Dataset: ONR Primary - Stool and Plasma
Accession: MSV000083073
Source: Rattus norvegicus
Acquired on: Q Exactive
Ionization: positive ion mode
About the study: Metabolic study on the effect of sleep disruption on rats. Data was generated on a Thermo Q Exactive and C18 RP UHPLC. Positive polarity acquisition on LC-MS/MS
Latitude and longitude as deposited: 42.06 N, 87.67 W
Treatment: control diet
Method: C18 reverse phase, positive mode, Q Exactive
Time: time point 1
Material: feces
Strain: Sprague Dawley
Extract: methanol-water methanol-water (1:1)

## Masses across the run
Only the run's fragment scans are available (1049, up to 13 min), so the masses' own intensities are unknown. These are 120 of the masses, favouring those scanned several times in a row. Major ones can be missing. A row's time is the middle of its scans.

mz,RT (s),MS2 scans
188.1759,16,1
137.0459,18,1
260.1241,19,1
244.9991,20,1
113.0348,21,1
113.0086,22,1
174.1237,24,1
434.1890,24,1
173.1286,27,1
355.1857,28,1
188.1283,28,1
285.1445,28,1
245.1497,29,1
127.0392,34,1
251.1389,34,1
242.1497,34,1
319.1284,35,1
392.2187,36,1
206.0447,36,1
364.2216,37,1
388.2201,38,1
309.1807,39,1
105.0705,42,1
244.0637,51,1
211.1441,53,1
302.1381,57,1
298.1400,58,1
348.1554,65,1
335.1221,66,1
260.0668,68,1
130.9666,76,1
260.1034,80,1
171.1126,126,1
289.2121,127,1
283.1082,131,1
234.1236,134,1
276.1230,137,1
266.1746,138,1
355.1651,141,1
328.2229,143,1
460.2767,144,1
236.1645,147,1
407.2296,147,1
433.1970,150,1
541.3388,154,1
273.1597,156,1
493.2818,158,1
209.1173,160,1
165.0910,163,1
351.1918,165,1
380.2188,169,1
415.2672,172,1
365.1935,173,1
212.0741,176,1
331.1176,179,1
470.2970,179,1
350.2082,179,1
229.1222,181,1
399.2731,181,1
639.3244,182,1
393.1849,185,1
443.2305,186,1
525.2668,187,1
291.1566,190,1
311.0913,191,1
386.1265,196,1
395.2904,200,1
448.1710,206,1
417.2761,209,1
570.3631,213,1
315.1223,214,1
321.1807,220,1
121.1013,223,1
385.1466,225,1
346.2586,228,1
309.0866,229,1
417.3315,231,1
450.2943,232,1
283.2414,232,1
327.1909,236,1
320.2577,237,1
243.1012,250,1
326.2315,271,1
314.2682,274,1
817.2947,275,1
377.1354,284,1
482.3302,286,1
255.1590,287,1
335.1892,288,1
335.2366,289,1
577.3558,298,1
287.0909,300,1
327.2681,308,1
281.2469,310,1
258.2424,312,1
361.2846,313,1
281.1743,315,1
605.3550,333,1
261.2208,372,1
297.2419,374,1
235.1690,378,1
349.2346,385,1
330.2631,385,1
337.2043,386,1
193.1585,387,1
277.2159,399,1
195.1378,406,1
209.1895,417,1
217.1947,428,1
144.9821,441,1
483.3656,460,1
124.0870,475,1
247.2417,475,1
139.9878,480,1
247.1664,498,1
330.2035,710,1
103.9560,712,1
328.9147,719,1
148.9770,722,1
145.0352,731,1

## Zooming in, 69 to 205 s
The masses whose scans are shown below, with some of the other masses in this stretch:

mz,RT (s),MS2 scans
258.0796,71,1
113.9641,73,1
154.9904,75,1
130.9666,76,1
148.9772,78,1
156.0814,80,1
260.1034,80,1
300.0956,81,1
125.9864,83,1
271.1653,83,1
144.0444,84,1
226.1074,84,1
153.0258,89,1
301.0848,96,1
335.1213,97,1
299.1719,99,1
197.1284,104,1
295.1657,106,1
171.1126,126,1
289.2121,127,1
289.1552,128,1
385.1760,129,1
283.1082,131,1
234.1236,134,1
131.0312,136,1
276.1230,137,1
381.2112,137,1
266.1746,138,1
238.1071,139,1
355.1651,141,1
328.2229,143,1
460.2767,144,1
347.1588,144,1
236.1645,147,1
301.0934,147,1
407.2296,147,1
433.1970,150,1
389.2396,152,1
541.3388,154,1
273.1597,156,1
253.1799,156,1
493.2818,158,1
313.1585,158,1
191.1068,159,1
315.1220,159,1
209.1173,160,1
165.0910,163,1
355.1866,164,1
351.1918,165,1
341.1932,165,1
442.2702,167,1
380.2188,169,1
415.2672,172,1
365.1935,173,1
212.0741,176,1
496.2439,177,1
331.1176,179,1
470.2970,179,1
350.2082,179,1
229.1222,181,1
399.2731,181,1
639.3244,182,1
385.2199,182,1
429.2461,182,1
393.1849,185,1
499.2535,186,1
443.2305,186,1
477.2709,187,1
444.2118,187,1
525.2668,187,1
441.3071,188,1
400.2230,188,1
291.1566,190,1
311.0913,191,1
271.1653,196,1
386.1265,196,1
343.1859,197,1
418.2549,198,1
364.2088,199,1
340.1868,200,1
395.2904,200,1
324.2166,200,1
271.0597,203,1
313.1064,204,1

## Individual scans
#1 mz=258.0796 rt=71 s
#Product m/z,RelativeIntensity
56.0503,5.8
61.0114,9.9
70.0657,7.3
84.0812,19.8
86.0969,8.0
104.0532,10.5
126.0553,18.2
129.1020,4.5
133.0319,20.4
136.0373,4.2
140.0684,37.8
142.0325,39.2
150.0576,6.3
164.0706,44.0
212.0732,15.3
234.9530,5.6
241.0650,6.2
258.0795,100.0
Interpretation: Likely formula C11H15NO4S ([M+H]+, ion C11H16NO4S+). Class: Carboxylic acids and derivatives. This scan alone may not settle the call.

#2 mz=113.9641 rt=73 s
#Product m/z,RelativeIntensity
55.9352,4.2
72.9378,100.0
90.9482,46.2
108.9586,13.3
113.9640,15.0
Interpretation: Reads as iron adduct ion (FeC2H4NO+).

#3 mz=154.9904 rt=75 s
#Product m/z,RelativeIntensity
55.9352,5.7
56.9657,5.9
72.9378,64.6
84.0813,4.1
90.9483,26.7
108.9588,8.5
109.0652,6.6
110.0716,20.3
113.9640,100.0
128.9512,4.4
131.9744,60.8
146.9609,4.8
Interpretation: Reads as inorganic or metal-containing ion.

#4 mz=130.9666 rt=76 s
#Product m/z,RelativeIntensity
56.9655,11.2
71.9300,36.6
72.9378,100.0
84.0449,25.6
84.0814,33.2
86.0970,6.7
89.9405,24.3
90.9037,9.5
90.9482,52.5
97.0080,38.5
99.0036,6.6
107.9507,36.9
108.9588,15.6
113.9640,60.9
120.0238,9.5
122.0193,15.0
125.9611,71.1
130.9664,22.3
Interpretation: Reads as inorganic or metal-containing ion.

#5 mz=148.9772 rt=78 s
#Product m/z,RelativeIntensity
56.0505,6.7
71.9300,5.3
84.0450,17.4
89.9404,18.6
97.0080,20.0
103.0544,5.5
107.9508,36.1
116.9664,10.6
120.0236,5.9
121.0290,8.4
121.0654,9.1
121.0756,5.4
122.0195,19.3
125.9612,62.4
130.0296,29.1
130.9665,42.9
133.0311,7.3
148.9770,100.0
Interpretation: Reads as inorganic or metal-containing ion.

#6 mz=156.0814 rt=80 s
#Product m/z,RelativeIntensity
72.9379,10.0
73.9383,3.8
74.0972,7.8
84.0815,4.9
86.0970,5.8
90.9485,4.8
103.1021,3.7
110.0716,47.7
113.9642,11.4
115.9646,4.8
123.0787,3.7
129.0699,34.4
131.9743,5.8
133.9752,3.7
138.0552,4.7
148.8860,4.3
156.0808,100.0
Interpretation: Neutral losses: HCN to 129.0699. Best ion formula, uncertain: C11H10N+.

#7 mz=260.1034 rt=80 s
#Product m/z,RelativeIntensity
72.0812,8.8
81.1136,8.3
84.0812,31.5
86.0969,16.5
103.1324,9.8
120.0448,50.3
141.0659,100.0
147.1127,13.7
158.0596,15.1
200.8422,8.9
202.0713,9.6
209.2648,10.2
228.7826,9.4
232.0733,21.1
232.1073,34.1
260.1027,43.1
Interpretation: Neutral losses: C2H4 to 232.0733. Fragments with one fitting formula: 141.0659 C6H9N2O2+, 86.0969 C5H12N+, 84.0812 C5H10N+, 72.0812 C4H10N+.

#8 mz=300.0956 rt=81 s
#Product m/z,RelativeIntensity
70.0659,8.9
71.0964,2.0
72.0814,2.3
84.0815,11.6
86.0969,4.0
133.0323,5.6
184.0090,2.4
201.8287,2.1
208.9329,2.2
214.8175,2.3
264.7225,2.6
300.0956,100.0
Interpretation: Fragments with one fitting formula: 86.0969 C5H12N+, 84.0815 C5H10N+, 72.0814 C4H10N+.

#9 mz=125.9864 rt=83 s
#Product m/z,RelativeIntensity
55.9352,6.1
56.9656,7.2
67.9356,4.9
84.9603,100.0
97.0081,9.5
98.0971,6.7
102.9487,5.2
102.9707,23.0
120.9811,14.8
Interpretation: Reads as calcium adduct ion (CaC3H4NO2+).

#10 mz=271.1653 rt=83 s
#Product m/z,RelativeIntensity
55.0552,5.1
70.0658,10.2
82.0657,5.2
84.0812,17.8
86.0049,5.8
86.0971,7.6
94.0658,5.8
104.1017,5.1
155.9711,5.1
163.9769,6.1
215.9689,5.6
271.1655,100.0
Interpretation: Best ion formula, uncertain: C13H23N2O4+. This scan alone may not settle the call.

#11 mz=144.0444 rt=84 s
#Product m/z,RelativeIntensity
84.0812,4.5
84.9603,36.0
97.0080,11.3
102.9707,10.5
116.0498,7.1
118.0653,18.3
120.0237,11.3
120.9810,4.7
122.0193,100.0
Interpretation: Best ion formula, uncertain: C9H6NO+. This scan alone may not settle the call. Some main peaks are unassigned, so the spectrum may be mixed.

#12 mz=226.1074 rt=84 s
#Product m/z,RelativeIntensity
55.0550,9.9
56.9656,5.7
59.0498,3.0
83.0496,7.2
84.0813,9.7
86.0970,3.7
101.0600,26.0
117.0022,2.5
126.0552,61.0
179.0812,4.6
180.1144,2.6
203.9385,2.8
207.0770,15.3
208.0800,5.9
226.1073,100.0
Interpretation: Likely formula C11H15NO4 ([M+H]+, ion C11H16NO4+).
Structure candidates for C11H15NO4 [M+H]+, most likely first: 5-(3-hydroxy-2-methyl-4-oxo-1-pyridinyl)pentanoic acid, Cc1c(O)c(=O)ccn1CCCCC(=O)O, p=0.17; Cc1cc(O)cc(=O)n1CCCCC(=O)O (in silico), p=0.06; none of these, p=0.77

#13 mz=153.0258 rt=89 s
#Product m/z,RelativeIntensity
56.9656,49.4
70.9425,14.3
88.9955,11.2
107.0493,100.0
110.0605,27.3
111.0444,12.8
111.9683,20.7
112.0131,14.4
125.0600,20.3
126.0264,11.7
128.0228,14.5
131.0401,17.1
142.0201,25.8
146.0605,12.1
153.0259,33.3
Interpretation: Fragments with one fitting formula: 107.0493 C7H7O+.

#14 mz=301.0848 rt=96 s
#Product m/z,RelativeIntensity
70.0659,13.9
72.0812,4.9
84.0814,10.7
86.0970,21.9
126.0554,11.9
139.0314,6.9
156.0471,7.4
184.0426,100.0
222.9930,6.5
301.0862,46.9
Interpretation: Best ion formula, uncertain: C12H17N2O5S+.

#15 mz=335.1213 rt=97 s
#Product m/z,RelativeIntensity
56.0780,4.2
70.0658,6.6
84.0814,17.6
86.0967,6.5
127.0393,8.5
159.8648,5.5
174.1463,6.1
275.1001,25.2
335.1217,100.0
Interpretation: Neutral losses: C2H4O2 to 275.1001. Likely formula C14H20N2O6 ([M+Na]+, ion C14H20N2NaO6+). Another ion of the same compound would help confirm this.

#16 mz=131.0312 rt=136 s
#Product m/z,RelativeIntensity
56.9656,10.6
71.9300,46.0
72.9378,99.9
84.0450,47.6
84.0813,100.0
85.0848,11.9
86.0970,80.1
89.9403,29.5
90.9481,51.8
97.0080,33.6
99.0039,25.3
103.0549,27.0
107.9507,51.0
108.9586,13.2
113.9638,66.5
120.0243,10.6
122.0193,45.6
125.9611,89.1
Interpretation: Not annotated.

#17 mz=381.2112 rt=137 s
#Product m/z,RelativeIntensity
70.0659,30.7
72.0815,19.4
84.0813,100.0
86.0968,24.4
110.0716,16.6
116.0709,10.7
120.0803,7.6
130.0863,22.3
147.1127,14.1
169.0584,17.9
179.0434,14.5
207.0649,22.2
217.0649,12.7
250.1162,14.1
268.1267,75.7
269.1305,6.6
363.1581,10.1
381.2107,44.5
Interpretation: Likely formula C16H30N4O5 ([M+Na]+, ion C16H30N4NaO5+). Another ion of the same compound would help confirm this.

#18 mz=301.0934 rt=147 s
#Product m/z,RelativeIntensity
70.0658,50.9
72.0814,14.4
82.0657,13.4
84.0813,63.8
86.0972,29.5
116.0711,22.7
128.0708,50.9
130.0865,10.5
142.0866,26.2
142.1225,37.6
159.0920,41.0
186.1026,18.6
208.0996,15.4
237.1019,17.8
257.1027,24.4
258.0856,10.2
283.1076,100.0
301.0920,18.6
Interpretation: Best ion formula, uncertain: C14H13N4O4+. This spectrum alone may not be enough to confirm it.

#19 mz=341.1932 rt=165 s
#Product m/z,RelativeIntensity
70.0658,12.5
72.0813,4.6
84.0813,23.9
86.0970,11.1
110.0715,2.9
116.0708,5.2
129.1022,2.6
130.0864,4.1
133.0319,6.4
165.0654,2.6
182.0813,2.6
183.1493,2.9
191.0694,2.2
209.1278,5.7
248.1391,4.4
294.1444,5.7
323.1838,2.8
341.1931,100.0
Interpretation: Neutral losses: H2O to 323.1838. Fragments with one fitting formula: 116.0708 C5H10NO2+, 86.0970 C5H12N+, 84.0813 C5H10N+, 72.0813 C4H10N+, 70.0658 C4H8N+. Ranked ion formulas (unconfirmed): C14H25N6O4+ 0.72. If right, neutral C14H24N6O4, [M+H]+.

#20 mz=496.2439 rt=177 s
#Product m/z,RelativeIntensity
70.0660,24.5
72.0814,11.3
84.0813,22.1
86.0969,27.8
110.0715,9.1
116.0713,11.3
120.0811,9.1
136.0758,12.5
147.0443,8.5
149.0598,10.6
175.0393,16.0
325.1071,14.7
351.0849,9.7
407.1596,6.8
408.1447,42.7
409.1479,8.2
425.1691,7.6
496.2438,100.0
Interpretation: Likely formula C27H33N3O6 ([M+H]+, ion C27H34N3O6+). This scan alone may not settle the call.
Structure candidates for C27H33N3O6 [M+H]+, most likely first: COc1c2ccc(c1OC)Oc1cc(ccc1O)C=CC(=O)NCCCNCCCCNC(=O)C=C2, p=0.07; COc1ccc2cc1Oc1cc(cc(OC)c1O)C=CC(=O)NCCCCNCCCNC(=O)C=C2, p=0.05; COc1cc2ccc1Oc1cc(cc(OC)c1O)C=CC(=O)NCCCCNCCCNC(=O)C=C2 (in silico), p=0.03; COc1cc2ccc1Oc1cc(cc(OC)c1O)C=CC(=O)NCCCNCCCCNC(=O)C=C2 (in silico), p=0.03; none of these, p=0.82

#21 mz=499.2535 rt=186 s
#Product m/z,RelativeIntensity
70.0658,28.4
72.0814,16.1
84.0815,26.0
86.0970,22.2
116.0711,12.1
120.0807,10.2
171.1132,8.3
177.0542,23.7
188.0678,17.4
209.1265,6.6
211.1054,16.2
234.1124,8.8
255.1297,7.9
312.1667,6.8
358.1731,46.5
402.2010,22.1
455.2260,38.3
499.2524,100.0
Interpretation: Likely formula C24H36N4O6 ([M+Na]+, ion C24H36N4NaO6+).
Structure candidates for C24H36N4O6 [M+Na]+, most likely first: CCC(C)C(N)C(=O)NC(C(=O)NC(Cc1ccccc1)C(=O)N1CCCC1C(=O)O)C(C)O (in silico), p=0.10; CCC(C)C(NC(=O)C(N)C(C)O)C(=O)NC(Cc1ccccc1)C(=O)N1CCCC1C(=O)O (in silico), p=0.04; none of these, p=0.86

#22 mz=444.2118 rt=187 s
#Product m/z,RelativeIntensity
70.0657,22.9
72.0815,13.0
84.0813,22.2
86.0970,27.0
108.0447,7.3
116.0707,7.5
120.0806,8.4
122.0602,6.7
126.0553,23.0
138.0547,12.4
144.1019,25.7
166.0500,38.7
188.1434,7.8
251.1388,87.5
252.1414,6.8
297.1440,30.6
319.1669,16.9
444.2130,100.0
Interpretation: Likely formula C23H29N3O6 ([M+H]+, ion C23H30N3O6+).

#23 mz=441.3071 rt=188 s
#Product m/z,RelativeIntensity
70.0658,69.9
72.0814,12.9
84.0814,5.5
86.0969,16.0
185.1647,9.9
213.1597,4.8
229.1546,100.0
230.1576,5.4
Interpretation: Likely formula C22H40N4O5 ([M+H]+, ion C22H41N4O5+). Class: Polypeptides.

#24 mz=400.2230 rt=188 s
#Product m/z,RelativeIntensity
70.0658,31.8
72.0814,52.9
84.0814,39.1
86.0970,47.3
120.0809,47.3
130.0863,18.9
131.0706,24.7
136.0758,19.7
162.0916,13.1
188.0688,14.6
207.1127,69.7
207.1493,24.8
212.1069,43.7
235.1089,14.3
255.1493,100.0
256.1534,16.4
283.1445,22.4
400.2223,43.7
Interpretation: C22H30N3O4+ fits the precursor's mass; [M+H]+ of C22H29N3O4. Structure not assigned.

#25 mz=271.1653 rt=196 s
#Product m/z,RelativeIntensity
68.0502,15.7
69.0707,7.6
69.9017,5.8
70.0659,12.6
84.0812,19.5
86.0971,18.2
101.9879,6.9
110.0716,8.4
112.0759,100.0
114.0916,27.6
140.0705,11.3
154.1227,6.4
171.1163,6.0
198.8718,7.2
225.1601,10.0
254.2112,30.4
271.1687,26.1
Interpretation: Composition C13H23N2O4+; not identified further. Class: Carboxylic acids and derivatives.
Structure candidates for C13H22N2O4 [M+H]+, most likely first: 3-methyl-2-[(7-oxoazepane-2-carbonyl)amino]pentanoic acid, CCC(C)C(NC(=O)C1CCCCC(=O)N1)C(=O)O, p=0.14; none of these, p=0.86

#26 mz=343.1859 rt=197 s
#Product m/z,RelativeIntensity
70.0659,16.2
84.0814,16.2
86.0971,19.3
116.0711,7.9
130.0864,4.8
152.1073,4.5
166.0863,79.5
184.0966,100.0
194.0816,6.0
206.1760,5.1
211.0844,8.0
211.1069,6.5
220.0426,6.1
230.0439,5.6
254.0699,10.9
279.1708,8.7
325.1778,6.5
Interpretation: Likely formula C16H26N2O6 ([M+H]+, ion C16H27N2O6+).
Structure candidates for C16H26N2O6 [M+H]+, most likely first: CCC(C)C(NC(=O)C1CCCN1C(=O)CCCC(=O)O)C(=O)O (in silico), p=0.10; none of these, p=0.90

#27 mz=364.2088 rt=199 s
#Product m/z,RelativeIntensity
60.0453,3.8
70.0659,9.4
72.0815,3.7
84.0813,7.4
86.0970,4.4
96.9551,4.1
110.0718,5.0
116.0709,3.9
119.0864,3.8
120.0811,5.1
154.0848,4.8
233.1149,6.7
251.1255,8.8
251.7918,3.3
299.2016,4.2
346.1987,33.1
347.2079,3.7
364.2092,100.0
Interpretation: Likely formula C18H31NO5 ([M+Na]+, ion C18H31NNaO5+).

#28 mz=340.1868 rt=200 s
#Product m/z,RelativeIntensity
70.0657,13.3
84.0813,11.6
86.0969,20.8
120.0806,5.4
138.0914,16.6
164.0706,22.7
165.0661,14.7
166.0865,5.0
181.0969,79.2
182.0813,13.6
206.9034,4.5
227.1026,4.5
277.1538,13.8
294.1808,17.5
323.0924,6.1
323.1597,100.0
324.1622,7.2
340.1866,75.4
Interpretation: Best ion formula, uncertain: C16H26N3O5+.

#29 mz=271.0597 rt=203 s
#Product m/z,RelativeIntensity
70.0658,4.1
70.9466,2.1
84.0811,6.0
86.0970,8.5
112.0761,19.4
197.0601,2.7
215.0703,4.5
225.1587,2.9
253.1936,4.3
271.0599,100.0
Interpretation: Neutral losses: C2H2O3 to 197.0601. Fragments with one fitting formula: 112.0761 C6H10NO+, 86.0970 C5H12N+, 84.0811 C5H10N+, 70.0658 C4H8N+.

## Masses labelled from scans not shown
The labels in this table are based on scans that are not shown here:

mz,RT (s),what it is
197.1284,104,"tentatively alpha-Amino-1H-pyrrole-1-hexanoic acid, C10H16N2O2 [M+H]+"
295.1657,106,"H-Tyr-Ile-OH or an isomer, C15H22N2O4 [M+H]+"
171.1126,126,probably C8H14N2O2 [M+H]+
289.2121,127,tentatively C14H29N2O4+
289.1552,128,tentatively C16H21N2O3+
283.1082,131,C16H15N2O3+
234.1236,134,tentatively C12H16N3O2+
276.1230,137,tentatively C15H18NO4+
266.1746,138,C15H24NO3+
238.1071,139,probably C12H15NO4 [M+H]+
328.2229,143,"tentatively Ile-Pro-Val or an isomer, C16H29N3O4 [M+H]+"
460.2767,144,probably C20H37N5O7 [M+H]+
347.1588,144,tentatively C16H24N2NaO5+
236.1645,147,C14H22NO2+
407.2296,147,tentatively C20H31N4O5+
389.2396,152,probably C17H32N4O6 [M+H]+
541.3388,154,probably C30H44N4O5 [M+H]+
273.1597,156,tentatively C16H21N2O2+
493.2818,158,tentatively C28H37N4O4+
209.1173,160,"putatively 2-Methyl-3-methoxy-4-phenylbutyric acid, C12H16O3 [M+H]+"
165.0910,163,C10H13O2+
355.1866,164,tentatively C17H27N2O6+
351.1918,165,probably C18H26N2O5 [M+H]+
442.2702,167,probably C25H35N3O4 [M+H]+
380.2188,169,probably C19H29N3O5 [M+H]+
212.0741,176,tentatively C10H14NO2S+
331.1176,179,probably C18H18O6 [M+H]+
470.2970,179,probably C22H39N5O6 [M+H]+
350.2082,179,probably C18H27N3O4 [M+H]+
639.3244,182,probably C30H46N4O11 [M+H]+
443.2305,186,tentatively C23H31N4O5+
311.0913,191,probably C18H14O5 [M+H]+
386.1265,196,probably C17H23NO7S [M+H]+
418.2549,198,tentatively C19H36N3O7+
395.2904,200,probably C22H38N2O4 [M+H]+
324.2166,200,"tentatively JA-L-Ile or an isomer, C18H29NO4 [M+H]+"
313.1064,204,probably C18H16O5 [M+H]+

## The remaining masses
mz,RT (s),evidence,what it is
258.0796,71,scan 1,probably C11H15NO4S [M+H]+
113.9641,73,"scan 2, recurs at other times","probably an iron adduct ion (perhaps background, or a peak's tail)"
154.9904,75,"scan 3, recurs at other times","probably an inorganic or metal-containing ion (perhaps background, or a peak's tail)"
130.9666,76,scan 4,probably an inorganic or metal-containing ion
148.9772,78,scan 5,probably an inorganic or metal-containing ion
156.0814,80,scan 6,tentatively C11H10N+
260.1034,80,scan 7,unknown
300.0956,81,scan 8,unknown
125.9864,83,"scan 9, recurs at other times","probably a calcium adduct ion (perhaps background, or a peak's tail)"
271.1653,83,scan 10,tentatively C13H23N2O4+
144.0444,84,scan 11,tentatively C9H6NO+ (the spectrum may be mixed)
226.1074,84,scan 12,probably C11H15NO4 [M+H]+
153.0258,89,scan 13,unknown
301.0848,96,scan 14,tentatively C12H17N2O5S+
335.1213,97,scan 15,probably C14H20N2O6 [M+Na]+
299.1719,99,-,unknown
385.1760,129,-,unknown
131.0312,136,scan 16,unknown
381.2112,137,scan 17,probably C16H30N4O5 [M+Na]+
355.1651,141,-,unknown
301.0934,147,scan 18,tentatively C14H13N4O4+
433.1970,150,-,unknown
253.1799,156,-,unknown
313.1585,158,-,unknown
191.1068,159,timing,probably [M+H-H2O]+ of the molecule that gives 209.1173 (putatively 2-Methyl-3-methoxy-4-phenylbutyric acid)
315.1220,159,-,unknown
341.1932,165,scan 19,unknown
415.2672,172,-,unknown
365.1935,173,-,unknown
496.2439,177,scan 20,probably C27H33N3O6 [M+H]+
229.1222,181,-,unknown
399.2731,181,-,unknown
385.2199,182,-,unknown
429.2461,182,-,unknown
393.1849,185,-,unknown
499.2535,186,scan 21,probably C24H36N4O6 [M+Na]+
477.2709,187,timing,probably [M+H]+ of the molecule that gives 499.2535 (C24H36N4O6)
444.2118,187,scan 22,probably C23H29N3O6 [M+H]+
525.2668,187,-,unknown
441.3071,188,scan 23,probably C22H40N4O5 [M+H]+
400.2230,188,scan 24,probably C22H29N3O4 [M+H]+
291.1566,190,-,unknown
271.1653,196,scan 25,C13H23N2O4+
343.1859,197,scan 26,probably C16H26N2O6 [M+H]+
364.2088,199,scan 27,probably C18H31NO5 [M+Na]+
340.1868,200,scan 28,tentatively C16H26N3O5+
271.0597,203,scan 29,unknown

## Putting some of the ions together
- At 160 s, 2 masses probably come from one molecule, putatively 2-Methyl-3-methoxy-4-phenylbutyric acid (C12H16O3): 209.1173 [M+H]+ and 191.1068 [M+H-H2O]+.
- At 186 s, 2 masses probably come from one molecule, C24H36N4O6: 499.2535 [M+Na]+ and 477.2709 [M+H]+.